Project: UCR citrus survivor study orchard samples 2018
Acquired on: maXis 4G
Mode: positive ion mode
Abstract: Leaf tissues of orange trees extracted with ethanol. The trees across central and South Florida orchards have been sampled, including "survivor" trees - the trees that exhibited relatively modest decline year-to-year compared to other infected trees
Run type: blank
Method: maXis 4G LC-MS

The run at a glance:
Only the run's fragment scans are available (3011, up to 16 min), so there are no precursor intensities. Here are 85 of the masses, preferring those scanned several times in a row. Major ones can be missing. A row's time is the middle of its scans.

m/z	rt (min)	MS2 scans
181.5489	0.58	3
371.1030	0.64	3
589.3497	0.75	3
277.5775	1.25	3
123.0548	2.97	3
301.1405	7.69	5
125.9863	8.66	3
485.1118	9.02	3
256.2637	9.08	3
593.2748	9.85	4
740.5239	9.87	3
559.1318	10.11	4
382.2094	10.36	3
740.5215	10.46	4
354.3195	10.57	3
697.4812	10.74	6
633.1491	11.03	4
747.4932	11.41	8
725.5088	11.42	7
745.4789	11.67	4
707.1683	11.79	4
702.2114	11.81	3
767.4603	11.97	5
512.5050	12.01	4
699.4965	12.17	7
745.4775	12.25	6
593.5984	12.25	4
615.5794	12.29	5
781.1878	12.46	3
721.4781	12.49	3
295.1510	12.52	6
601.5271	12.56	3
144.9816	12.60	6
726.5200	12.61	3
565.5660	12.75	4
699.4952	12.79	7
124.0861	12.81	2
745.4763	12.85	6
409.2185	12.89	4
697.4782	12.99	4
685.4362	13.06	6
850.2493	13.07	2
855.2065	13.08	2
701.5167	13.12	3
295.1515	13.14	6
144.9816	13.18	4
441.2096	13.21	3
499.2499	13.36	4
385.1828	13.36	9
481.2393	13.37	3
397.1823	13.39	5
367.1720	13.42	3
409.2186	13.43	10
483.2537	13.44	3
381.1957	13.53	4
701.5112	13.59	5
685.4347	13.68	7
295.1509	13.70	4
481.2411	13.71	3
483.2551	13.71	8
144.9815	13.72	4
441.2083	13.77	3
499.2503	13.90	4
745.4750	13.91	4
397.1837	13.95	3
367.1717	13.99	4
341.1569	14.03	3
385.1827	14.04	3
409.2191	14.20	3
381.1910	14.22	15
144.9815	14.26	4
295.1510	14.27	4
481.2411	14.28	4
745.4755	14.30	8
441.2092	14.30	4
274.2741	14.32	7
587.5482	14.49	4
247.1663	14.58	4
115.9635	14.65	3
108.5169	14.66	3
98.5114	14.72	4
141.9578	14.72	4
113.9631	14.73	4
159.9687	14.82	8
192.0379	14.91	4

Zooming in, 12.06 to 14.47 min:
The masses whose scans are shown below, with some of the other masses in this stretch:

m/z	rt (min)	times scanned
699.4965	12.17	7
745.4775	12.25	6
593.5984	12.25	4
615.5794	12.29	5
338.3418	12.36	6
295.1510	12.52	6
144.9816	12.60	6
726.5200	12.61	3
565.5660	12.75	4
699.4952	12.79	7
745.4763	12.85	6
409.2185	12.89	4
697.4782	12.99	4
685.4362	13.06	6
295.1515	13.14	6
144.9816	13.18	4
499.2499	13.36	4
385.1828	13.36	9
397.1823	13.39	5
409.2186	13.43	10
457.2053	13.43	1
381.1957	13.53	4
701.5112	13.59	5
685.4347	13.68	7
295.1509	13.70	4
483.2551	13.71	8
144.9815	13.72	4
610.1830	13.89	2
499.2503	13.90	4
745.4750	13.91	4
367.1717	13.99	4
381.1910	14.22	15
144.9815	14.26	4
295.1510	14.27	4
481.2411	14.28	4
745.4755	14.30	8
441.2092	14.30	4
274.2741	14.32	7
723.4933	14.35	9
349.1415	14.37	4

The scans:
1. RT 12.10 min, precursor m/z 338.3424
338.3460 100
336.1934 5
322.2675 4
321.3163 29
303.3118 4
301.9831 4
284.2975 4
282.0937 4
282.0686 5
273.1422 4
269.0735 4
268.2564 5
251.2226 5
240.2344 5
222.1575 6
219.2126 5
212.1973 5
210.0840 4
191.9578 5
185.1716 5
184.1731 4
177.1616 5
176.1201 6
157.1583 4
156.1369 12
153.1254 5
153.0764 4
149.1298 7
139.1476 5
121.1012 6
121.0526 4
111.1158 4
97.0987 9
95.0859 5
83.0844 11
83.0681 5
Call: Mass differences fit NH3 to 321.3163. Low-mass fragments fit 139.1476 C10H19+, 121.1012 C9H13+, 95.0859 C7H11+. No confident formula. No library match.

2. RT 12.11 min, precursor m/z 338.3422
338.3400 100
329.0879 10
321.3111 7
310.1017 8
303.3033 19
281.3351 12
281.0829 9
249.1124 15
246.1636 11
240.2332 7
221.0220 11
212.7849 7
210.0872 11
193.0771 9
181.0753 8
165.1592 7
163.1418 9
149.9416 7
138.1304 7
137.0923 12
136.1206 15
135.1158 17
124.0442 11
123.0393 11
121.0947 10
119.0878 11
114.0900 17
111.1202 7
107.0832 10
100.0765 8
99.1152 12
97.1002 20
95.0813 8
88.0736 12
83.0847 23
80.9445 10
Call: A weak lead: FA 22:1 amide, C22H43NO, [M+H]+.

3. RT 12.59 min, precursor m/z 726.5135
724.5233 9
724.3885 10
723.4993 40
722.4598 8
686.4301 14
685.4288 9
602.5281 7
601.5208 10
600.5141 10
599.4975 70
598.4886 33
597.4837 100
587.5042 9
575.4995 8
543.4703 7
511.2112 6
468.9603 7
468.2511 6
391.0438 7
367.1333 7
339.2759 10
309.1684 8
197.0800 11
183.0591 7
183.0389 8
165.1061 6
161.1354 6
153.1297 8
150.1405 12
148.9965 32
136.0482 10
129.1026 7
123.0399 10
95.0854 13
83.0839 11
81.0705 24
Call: Low-mass fragments fit 129.1026 C6H13N2O+, 95.0854 C7H11+, 81.0705 C6H9+. No confident formula. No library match.

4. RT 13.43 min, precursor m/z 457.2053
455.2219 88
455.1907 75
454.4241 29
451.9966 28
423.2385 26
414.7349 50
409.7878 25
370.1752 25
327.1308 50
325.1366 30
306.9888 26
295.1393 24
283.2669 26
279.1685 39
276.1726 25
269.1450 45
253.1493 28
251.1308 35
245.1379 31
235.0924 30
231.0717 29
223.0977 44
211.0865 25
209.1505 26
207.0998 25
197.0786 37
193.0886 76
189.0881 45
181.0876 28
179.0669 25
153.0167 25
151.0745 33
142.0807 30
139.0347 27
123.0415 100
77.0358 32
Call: Best ion formula, uncertain: C20H34NaO10+. This spectrum alone may not be enough to confirm it.

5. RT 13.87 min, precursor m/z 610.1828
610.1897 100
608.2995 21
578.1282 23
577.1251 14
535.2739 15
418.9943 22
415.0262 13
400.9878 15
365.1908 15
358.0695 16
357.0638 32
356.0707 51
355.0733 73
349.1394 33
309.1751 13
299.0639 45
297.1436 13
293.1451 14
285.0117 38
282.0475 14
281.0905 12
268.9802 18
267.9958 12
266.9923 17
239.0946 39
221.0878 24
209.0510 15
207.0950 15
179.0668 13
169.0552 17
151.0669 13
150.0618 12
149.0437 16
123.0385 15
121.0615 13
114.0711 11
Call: Likely siloxane background ion. A better scan would help confirm this.

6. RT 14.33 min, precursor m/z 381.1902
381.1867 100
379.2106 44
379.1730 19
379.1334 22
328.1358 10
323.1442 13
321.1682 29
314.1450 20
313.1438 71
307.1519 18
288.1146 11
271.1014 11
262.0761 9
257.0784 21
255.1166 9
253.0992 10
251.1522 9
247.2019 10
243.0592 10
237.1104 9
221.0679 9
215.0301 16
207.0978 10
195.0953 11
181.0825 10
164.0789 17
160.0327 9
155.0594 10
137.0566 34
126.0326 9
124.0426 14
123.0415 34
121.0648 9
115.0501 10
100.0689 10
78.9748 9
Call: Mass differences fit C2H4O2 to 321.1682. Low-mass fragments fit 121.0648 C8H9O+, 115.0501 C4H7N2O2+. No confident formula. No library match.

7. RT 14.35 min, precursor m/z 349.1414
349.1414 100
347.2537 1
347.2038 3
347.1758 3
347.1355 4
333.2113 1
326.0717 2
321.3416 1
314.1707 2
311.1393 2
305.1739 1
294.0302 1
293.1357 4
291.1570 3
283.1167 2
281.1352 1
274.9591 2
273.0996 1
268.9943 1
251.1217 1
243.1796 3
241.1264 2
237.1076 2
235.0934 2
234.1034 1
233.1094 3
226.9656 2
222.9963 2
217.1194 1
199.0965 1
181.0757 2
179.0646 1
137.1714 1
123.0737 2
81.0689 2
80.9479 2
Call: Best ion formula, uncertain: C20H22NaO4+. This ion alone may not settle the call.

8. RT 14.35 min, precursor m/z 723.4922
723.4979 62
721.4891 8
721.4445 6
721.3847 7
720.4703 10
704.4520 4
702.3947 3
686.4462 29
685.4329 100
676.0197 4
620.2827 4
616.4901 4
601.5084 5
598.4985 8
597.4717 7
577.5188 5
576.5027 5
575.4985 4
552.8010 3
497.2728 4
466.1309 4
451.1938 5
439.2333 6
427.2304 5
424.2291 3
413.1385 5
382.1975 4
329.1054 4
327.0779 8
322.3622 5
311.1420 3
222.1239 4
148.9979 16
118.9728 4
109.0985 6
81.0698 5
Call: Best ion formula, uncertain: C41H72O8P+. A better scan would help confirm this. Some main peaks are unassigned, so the spectrum may be mixed.

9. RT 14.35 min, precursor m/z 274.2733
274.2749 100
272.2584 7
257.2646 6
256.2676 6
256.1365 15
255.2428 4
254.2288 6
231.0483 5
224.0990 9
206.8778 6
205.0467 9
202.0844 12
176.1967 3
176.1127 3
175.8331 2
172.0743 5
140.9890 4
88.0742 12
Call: Best ion formula, uncertain: C16H36NO2+. A better scan would help confirm this.

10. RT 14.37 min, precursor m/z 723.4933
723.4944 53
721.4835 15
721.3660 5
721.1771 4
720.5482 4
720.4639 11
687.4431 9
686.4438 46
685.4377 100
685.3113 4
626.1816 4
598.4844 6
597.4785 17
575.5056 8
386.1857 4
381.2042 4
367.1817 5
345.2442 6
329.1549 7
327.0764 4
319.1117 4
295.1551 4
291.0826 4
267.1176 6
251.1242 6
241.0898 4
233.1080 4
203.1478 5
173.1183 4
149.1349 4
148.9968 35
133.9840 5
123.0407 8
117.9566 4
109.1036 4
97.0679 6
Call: Best ion formula, uncertain: C39H73NaO8P+. Some main peaks are unassigned, so the spectrum may be mixed.

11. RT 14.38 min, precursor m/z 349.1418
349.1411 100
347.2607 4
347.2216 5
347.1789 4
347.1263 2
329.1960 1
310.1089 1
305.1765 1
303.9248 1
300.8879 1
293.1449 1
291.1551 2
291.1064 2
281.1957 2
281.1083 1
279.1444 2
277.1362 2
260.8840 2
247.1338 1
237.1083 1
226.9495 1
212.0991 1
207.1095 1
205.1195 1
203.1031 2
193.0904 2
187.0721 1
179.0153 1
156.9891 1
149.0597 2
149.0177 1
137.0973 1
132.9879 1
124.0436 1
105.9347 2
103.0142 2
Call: Best ion formula, uncertain: C20H22NaO4+. This ion alone may not settle the call.

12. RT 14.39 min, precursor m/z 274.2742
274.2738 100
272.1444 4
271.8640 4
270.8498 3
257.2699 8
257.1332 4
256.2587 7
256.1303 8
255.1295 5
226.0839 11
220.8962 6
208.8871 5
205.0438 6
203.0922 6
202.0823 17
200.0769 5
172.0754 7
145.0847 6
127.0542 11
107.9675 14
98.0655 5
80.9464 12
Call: Best ion formula, uncertain: C16H36NO2+.

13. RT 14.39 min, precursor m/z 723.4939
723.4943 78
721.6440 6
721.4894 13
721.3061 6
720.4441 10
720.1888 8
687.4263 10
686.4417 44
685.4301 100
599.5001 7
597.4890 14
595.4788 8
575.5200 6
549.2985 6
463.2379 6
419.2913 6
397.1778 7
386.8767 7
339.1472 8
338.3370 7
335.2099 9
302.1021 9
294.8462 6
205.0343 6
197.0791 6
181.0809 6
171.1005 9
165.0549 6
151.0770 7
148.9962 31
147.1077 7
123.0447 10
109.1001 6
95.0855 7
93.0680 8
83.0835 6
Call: Best ion formula, uncertain: C39H73NaO8P+. Some main peaks are unassigned, so the spectrum may be mixed.

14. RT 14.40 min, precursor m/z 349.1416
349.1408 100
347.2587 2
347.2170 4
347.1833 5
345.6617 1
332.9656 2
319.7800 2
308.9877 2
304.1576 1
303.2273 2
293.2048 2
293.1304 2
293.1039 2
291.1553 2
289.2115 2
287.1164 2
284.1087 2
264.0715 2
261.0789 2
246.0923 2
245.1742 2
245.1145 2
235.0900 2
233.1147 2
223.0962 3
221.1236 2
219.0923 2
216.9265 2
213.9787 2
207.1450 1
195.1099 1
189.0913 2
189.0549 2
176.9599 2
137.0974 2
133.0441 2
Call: Best ion formula, uncertain: C20H22NaO4+. This ion alone may not settle the call.

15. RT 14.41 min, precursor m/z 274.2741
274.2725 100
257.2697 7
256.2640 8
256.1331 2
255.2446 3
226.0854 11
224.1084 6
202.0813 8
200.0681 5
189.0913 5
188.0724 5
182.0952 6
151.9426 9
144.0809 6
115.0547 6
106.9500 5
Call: Best ion formula, uncertain: C16H36NO2+.

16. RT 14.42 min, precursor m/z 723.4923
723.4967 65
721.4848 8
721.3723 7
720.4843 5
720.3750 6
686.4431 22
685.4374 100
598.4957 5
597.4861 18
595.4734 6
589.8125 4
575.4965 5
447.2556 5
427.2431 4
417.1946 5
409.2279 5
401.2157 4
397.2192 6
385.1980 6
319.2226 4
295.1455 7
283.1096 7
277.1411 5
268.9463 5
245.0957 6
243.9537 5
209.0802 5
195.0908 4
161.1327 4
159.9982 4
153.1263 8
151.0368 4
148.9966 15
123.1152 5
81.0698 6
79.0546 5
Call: Best ion formula, uncertain: C39H73NaO8P+. A better scan would help confirm this. Some main peaks are unassigned, so the spectrum may be mixed.

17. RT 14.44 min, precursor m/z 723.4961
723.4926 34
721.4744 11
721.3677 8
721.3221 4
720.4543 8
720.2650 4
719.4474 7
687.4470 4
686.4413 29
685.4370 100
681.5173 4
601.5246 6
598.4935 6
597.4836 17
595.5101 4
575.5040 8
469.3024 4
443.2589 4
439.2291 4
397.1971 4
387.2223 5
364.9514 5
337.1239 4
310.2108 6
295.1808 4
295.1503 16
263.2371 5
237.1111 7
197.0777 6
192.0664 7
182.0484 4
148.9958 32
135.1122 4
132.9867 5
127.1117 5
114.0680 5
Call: Best ion formula, uncertain: C39H73NaO8P+. A better scan would help confirm this. Some main peaks are unassigned, so the spectrum may be mixed.

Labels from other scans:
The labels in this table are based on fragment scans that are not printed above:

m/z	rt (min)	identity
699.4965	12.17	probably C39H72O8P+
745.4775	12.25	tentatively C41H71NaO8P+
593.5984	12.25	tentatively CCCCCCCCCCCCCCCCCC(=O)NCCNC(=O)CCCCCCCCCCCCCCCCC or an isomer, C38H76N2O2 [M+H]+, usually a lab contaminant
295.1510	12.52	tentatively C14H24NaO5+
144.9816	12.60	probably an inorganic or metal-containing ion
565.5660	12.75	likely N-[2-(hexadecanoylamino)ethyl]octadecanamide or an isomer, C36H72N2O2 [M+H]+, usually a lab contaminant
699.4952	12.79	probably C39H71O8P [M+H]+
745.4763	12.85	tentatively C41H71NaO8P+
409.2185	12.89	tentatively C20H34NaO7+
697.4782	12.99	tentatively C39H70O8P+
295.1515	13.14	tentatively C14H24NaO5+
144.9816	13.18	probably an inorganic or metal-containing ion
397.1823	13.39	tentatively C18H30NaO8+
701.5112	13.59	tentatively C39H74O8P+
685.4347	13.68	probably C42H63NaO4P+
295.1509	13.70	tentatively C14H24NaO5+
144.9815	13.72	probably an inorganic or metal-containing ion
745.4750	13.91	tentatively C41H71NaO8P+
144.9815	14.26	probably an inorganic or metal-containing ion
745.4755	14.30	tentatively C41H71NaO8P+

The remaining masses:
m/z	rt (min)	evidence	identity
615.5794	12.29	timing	probably [M+Na]+ of the molecule that gives 593.5984 (C38H76N2O2), usually a lab contaminant
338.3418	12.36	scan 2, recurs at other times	tentatively FA 22:1 amide, C22H43NO [M+H]+, usually a lab contaminant (perhaps background, or a peak's tail)
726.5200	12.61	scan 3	unlabelled
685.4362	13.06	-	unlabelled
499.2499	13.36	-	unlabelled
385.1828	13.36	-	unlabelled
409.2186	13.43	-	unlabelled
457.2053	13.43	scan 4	tentatively C20H34NaO10+
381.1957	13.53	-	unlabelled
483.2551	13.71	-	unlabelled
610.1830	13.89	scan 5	probably a siloxane background ion
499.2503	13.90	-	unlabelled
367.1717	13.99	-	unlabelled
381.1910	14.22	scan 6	unlabelled
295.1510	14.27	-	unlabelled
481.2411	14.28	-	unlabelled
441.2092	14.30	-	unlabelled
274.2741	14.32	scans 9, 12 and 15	tentatively C16H36NO2+
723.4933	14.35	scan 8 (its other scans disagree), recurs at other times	tentatively C41H72O8P+ (the spectrum may be mixed) (perhaps background, or a peak's tail)
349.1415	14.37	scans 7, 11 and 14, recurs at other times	tentatively C20H22NaO4+ (perhaps background, or a peak's tail)

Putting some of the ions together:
- At 12.25 min, 2 masses probably come from one molecule, tentatively CCCCCCCCCCCCCCCCCC(=O)NCCNC(=O)CCCCCCCCCCCCCCCCC or an isomer (C38H76N2O2), usually a lab contaminant: 593.5984 [M+H]+ and 615.5794 [M+Na]+.